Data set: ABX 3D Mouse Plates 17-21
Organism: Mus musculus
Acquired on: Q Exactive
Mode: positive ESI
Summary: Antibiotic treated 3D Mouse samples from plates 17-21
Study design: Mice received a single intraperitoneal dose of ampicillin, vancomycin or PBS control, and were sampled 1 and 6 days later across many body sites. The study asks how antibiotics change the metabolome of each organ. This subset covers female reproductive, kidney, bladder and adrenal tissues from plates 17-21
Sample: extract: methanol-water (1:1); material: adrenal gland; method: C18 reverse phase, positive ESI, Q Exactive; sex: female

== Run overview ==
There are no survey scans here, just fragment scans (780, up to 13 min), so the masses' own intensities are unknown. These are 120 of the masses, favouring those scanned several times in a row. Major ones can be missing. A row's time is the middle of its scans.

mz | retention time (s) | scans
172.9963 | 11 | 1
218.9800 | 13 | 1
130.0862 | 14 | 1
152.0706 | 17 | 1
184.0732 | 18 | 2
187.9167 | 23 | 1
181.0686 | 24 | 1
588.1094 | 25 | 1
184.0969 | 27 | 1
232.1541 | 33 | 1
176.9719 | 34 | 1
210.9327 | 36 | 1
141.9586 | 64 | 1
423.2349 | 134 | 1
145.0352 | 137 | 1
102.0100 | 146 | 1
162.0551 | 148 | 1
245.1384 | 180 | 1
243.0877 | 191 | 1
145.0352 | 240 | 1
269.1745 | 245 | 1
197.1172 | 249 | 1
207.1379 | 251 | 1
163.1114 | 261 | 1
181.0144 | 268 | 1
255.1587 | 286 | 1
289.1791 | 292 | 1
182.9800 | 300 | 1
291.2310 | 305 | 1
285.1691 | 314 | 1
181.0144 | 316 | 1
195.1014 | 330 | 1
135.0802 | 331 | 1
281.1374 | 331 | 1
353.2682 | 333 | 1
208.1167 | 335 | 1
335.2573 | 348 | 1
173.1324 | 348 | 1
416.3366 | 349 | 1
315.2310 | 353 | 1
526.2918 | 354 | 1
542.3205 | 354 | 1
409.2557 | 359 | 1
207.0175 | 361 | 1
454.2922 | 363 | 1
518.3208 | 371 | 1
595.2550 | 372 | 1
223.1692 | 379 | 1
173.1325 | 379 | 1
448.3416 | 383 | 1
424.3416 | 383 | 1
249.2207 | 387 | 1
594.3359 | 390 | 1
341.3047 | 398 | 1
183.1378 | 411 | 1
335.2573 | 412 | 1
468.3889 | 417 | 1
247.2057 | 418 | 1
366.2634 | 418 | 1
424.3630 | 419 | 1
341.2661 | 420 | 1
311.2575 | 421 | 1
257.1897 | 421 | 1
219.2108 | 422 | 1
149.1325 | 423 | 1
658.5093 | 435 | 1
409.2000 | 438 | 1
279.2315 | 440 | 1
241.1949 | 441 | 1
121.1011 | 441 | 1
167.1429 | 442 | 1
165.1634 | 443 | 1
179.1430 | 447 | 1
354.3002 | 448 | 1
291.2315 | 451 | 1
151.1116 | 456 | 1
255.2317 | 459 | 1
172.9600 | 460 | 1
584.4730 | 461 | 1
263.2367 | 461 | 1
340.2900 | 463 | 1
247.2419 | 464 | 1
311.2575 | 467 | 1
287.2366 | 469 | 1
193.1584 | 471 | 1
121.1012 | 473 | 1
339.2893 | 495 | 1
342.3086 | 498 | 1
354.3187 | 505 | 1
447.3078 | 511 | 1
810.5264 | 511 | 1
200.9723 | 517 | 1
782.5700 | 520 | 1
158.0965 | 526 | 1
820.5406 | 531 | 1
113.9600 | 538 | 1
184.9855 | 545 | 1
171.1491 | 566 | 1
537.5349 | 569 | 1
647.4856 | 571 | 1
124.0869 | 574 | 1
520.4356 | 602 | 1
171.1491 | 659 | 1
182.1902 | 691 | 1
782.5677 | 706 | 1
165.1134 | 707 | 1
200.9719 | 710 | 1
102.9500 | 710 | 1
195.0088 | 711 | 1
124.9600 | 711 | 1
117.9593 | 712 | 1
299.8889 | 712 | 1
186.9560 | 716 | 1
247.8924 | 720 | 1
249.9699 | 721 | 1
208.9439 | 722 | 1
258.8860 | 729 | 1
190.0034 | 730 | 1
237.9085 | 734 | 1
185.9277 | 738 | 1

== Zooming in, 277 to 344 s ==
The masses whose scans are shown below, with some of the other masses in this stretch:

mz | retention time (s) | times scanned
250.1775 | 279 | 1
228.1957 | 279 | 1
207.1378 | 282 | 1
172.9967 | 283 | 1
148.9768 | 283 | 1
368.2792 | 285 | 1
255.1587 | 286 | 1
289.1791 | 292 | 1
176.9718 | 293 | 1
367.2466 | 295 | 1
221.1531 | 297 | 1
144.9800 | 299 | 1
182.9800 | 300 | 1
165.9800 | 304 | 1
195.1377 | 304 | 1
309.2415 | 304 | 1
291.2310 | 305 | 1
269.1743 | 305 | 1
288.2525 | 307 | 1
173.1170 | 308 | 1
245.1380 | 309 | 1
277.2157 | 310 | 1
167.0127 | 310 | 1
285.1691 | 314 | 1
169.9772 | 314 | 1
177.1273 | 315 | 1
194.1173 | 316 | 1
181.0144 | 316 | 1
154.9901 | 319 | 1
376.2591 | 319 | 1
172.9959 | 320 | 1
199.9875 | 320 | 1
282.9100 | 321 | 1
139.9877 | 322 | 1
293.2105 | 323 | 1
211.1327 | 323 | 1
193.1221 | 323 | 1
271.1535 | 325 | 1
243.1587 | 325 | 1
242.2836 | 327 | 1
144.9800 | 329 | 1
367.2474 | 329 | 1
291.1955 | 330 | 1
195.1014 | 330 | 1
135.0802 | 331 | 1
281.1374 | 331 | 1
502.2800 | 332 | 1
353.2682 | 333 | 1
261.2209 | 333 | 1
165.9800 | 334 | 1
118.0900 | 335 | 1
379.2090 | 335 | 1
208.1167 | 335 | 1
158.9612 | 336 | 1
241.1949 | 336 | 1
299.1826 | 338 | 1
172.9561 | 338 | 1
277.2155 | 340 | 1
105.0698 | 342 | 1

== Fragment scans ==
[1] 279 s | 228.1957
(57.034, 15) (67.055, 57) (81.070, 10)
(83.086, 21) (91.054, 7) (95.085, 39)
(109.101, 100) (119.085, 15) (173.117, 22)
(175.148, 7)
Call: Composition C13H26NO2+; not identified further.
Annotated peaks:
  175.148 C13H19+
  119.085 C9H11+
  109.101 C8H13+
  95.085 C7H11+
  91.054 C7H7+
  83.086 C6H11+
  81.070 C6H9+
  67.055 C5H7+
  57.034 C3H5O+

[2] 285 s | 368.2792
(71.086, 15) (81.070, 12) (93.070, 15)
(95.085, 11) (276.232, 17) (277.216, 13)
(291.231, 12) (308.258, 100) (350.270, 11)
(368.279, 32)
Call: Composition C21H38NO4+; not identified further.
Annotated peaks:
  368.279 precursor
  350.270 C21H36NO3+
  308.258 C19H34NO2+
  291.231 C19H31O2+
  277.216 C18H29O2+
  276.232 C18H30NO+
  95.085 C7H11+
  93.070 C7H9+
  81.070 C6H9+
  71.086 C5H11+

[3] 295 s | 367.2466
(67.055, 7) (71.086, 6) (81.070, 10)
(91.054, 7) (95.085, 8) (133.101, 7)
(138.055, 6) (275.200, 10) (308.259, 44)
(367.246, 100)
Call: Ion formula probably C21H35O5+. This scan alone may not settle the call.
Annotated peaks:
  367.246 precursor
  275.200 C18H27O2+
  133.101 C10H13+
  95.085 C7H11+
  91.054 C7H7+
  81.070 C6H9+
  71.086 C5H11+
  67.055 C5H7+

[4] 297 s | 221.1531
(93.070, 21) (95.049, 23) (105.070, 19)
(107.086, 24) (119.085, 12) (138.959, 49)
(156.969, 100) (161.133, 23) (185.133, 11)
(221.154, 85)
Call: Likely formula C14H20O2 ([M+H]+, ion C14H21O2+).

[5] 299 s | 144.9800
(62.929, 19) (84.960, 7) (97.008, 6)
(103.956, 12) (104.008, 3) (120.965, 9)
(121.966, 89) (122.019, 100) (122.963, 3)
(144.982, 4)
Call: Likely inorganic or metal-containing ion.

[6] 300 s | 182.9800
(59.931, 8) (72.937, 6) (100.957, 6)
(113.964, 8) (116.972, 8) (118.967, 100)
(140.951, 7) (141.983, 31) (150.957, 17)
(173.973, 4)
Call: Likely inorganic or metal-containing ion.

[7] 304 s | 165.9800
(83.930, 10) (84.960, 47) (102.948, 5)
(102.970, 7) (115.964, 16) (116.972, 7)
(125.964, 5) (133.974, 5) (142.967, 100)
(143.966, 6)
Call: Likely inorganic or metal-containing ion.

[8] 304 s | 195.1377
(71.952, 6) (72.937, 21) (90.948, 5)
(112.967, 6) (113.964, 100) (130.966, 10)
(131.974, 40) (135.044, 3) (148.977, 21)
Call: Likely formula C12H18O2 ([M+H]+, ion C12H19O2+). Some main peaks are unassigned, so the spectrum may be mixed.

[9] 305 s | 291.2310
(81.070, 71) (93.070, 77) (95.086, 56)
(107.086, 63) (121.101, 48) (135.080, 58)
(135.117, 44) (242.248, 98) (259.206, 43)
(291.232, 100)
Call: Composition C19H31O2+; not identified further. Class: Fatty Acyls.
Annotated peaks:
  291.232 precursor
  259.206 C18H27O+
  135.117 C10H15+
  135.080 C9H11O+
  121.101 C9H13+
  107.086 C8H11+
  95.086 C7H11+
  93.070 C7H9+
  81.070 C6H9+

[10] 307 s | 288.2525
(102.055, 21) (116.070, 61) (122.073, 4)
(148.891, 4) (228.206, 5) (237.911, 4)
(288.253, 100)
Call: Likely 2-(dodecylamino)-3-hydroxybutanoic acid, CCCCCCCCCCCCNC(C(=O)O)C(C)O or a close isomer (C16H33NO3, [M+H]+).
Annotated peaks:
  288.253 precursor
  116.070 C5H10NO2+
  102.055 C4H8NO2+
Candidates for C16H33NO3 [M+H]+, with the chance of each:
  2-(dodecylamino)-3-hydroxybutanoic acid, CCCCCCCCCCCCNC(C(=O)O)C(C)O (0.34)
  3-[2-hydroxydodecyl(methyl)amino]propanoic acid, CCCCCCCCCCC(O)CN(C)CCC(=O)O (0.06)
  other (0.60)

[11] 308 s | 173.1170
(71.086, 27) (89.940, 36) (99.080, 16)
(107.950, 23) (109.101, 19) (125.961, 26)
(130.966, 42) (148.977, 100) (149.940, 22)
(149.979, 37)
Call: Composition C9H17O3+; not identified further. This scan alone may not settle the call. Some main peaks are unassigned, so the spectrum may be mixed.

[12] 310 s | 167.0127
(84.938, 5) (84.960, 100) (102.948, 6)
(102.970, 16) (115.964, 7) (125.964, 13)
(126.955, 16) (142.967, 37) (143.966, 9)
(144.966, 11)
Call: Likely inorganic or metal-containing ion.

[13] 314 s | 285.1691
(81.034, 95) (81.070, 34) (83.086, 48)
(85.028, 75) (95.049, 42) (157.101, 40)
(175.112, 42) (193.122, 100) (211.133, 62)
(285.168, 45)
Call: Likely formula C15H24O5 ([M+H]+, ion C15H25O5+). Class: Fatty Acyls.
Annotated peaks:
  285.168 precursor
  211.133 C12H19O3+
  193.122 C12H17O2+
  175.112 C12H15O+
  157.101 C12H13+
  95.049 C6H7O+
  85.028 C4H5O2+
  83.086 C6H11+
  81.070 C6H9+
  81.034 C5H5O+
Candidates for C15H24O5 [M+H]+, with the chance of each:
  O=C(CCCCCCCc1ccco1)OCC(O)CO (in silico) (0.11)
  CCC=CCC1C(=O)CCC1CC(=O)OCC(O)CO (0.10)
  other (0.79)

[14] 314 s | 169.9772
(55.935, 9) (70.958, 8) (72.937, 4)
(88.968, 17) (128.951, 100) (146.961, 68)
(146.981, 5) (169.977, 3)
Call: Likely inorganic or metal-containing ion.

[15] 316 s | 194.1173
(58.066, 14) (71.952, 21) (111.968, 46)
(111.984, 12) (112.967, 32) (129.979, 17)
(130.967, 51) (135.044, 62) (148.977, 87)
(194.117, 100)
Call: Composition C11H16NO2+; not identified further. Some main peaks are unassigned, so the spectrum may be mixed.

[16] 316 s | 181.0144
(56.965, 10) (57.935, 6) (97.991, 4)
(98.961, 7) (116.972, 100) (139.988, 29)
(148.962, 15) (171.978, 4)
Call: Likely inorganic or metal-containing ion.

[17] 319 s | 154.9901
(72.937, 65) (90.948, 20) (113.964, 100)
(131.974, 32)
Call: Likely inorganic or metal-containing ion.

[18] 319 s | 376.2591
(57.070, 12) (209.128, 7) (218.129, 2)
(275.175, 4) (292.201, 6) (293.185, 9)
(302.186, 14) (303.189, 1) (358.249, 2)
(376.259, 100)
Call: Likely CC(C)(C)C(=O)Nc1cc(NC(=O)C(C)(C)C)cc(NC(=O)C(C)(C)C)c1 (C21H33N3O3, [M+H]+). Class: Benzene and substituted derivatives.
Annotated peaks:
  376.259 precursor
  358.249 C21H32N3O2+
  302.186 C17H24N3O2+
  293.185 C16H25N2O3+
  292.201 C16H26N3O2+ from *Nc1cc(NC(=O)C(C)(C)C)cc(NC(=O)C(C)(C)C)c1
  275.175 C16H23N2O2+ from *c1cc(NC(=O)C(C)(C)C)cc(NC(=O)C(C)(C)C)c1
  218.129 C12H16N3O+
  209.128 C11H17N2O2+
  57.070 C4H9+ from *C(C)(C)C
Candidates for C21H33N3O3 [M+H]+, with the chance of each:
  CC(C)(C)C(=O)Nc1cc(NC(=O)C(C)(C)C)cc(NC(=O)C(C)(C)C)c1 (0.76)
  other (0.24)

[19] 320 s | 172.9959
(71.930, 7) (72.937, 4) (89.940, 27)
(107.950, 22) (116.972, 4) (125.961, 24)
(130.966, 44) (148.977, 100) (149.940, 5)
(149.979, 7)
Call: Likely inorganic or metal-containing ion.

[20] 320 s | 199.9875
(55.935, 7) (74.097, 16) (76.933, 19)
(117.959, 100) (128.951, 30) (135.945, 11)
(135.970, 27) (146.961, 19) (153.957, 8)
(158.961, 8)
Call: Likely inorganic or metal-containing ion.

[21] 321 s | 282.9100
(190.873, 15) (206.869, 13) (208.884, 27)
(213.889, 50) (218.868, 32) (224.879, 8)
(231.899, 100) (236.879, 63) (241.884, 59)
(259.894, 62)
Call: Likely inorganic or metal-containing ion.

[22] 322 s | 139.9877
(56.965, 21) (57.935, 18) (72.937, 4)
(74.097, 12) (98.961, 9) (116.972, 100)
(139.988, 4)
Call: Likely inorganic or metal-containing ion.

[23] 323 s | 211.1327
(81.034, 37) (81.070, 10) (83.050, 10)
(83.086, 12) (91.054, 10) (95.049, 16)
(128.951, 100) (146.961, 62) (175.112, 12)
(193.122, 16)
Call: Likely formula C12H18O3 ([M+H]+, ion C12H19O3+). Some main peaks are unassigned, so the spectrum may be mixed.

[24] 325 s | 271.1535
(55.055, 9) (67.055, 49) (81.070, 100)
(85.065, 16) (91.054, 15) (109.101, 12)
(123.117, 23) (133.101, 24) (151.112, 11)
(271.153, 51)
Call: Ion formula probably C14H23O5+.
Annotated peaks:
  271.153 precursor
  151.112 C10H15O+
  133.101 C10H13+
  123.117 C9H15+
  109.101 C8H13+
  91.054 C7H7+
  85.065 C5H9O+
  81.070 C6H9+
  67.055 C5H7+
  55.055 C4H7+

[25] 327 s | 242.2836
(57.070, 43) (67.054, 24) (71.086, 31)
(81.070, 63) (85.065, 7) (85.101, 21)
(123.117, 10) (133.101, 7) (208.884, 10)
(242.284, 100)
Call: Composition C16H36N+; not identified further.

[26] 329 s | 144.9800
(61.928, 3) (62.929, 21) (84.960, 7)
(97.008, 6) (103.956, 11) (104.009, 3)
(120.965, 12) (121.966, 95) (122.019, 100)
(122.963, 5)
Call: Likely inorganic or metal-containing ion.

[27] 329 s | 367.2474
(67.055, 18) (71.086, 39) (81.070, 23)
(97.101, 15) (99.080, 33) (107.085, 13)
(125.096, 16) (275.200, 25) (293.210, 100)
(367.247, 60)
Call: Ion formula probably C21H35O5+.
Annotated peaks:
  367.247 precursor
  293.210 C18H29O3+
  275.200 C18H27O2+
  125.096 C8H13O+
  107.085 C8H11+
  99.080 C6H11O+
  97.101 C7H13+
  81.070 C6H9+
  71.086 C5H11+
  67.055 C5H7+

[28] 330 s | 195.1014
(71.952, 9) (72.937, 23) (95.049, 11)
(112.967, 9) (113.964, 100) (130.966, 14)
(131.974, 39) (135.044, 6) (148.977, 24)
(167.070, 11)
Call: Likely formula C11H14O3 ([M+H]+, ion C11H15O3+). Some main peaks are unassigned, so the spectrum may be mixed.

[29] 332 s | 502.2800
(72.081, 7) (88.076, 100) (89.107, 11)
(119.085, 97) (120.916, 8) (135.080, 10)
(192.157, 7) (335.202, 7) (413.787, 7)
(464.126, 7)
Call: Tentative formulas, best first: C28H40NO7+, score 0.61. Assuming C28H40NO7+: fragment formulas: 335.202 C23H27O2+, 135.080 C9H11O+, 119.085 C9H11+.

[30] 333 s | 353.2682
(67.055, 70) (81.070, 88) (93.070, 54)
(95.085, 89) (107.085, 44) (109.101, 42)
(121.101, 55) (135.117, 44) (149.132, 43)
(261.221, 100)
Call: Tentatively the lipid MG 18:3 (C21H36O4, [M+H]+).
Annotated peaks:
  261.221 C18H29O+
  149.132 C11H17+
  135.117 C10H15+
  121.101 C9H13+
  109.101 C8H13+
  107.085 C8H11+
  95.085 C7H11+
  93.070 C7H9+
  81.070 C6H9+
  67.055 C5H7+

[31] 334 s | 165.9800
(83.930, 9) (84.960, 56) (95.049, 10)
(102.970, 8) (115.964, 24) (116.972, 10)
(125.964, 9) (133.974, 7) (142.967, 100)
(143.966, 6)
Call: Likely inorganic or metal-containing ion.

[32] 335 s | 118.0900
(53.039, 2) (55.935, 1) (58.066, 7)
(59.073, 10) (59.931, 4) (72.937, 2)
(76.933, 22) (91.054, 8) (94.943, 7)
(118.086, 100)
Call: Not annotated.

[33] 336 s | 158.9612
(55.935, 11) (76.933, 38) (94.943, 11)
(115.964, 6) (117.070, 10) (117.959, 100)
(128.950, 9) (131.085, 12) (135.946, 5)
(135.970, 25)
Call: Likely inorganic or metal-containing ion.

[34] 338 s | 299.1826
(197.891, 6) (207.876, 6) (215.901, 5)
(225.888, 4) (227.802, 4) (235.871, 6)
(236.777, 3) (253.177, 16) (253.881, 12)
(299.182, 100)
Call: Likely inorganic or metal-containing ion.

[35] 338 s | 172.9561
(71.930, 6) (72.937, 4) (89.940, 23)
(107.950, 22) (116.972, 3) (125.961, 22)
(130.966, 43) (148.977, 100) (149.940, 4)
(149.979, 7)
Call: Likely inorganic or metal-containing ion.

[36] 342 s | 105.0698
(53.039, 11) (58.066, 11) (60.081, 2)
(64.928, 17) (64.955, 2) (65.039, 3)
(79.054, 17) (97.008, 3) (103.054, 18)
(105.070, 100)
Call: Composition C8H9+; not identified further.

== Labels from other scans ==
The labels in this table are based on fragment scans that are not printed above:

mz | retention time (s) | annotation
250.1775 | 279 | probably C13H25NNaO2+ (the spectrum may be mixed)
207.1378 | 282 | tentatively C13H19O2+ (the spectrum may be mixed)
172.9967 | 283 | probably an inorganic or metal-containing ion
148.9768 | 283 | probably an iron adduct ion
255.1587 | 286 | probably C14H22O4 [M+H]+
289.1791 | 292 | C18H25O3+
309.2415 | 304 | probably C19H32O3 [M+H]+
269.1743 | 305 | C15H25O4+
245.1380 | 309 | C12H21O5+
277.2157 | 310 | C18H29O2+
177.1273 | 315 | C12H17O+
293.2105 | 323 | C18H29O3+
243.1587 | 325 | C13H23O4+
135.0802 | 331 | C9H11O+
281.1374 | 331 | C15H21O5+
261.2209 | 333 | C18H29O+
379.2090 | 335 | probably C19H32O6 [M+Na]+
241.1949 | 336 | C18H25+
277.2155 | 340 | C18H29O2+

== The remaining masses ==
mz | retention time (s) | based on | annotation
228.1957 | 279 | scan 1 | C13H26NO2+
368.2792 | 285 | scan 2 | C21H38NO4+
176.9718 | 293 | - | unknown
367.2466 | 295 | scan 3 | tentatively C21H35O5+
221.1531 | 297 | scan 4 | probably C14H20O2 [M+H]+
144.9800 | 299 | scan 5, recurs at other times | probably an inorganic or metal-containing ion (perhaps background, or a peak's tail)
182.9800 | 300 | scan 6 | probably an inorganic or metal-containing ion
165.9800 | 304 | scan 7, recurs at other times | probably an inorganic or metal-containing ion (perhaps background, or a peak's tail)
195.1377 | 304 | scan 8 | probably C12H18O2 [M+H]+ (the spectrum may be mixed)
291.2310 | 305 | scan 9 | C19H31O2+
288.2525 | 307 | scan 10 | likely 2-(dodecylamino)-3-hydroxybutanoic acid or an isomer, C16H33NO3 [M+H]+
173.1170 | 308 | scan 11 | probably C9H17O3+ (the spectrum may be mixed)
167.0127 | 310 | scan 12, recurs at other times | probably an inorganic or metal-containing ion (perhaps background, or a peak's tail)
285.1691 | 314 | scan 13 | probably C15H24O5 [M+H]+
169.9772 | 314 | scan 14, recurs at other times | probably an inorganic or metal-containing ion (perhaps background, or a peak's tail)
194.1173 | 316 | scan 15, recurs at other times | probably C11H16NO2+ (the spectrum may be mixed) (perhaps background, or a peak's tail)
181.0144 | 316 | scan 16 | probably an inorganic or metal-containing ion
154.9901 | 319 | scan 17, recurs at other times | probably an inorganic or metal-containing ion (perhaps background, or a peak's tail)
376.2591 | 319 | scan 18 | likely CC(C)(C)C(=O)Nc1cc(NC(=O)C(C)(C)C)cc(NC(=O)C(C)(C)C)c1, C21H33N3O3 [M+H]+, usually a lab contaminant
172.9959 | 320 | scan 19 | probably an inorganic or metal-containing ion
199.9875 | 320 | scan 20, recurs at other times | probably an inorganic or metal-containing ion (perhaps background, or a peak's tail)
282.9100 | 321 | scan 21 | probably an inorganic or metal-containing ion
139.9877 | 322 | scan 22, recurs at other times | probably an inorganic or metal-containing ion (perhaps background, or a peak's tail)
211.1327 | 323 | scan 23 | probably C12H18O3 [M+H]+ (the spectrum may be mixed)
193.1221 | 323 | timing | probably [M+H-H2O]+ of the molecule that gives 211.1327 (C12H18O3)
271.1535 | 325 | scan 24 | tentatively C14H23O5+
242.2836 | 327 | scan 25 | probably C16H36N+
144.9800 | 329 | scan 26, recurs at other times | probably an inorganic or metal-containing ion (perhaps background, or a peak's tail)
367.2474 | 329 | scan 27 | tentatively C21H35O5+
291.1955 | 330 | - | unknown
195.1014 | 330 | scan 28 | probably C11H14O3 [M+H]+ (the spectrum may be mixed)
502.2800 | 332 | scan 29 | unknown
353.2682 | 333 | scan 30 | tentatively MG 18:3, C21H36O4 [M+H]+
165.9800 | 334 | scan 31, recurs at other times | probably an inorganic or metal-containing ion (perhaps background, or a peak's tail)
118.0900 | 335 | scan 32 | unknown
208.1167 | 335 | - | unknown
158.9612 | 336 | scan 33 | probably an inorganic or metal-containing ion
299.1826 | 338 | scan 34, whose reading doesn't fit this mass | unknown
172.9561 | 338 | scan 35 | probably an inorganic or metal-containing ion
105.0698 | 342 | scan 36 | probably C8H9+

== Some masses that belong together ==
- At 323 s, 2 masses probably come from one molecule, C12H18O3: 211.1327 [M+H]+ and 193.1221 [M+H-H2O]+.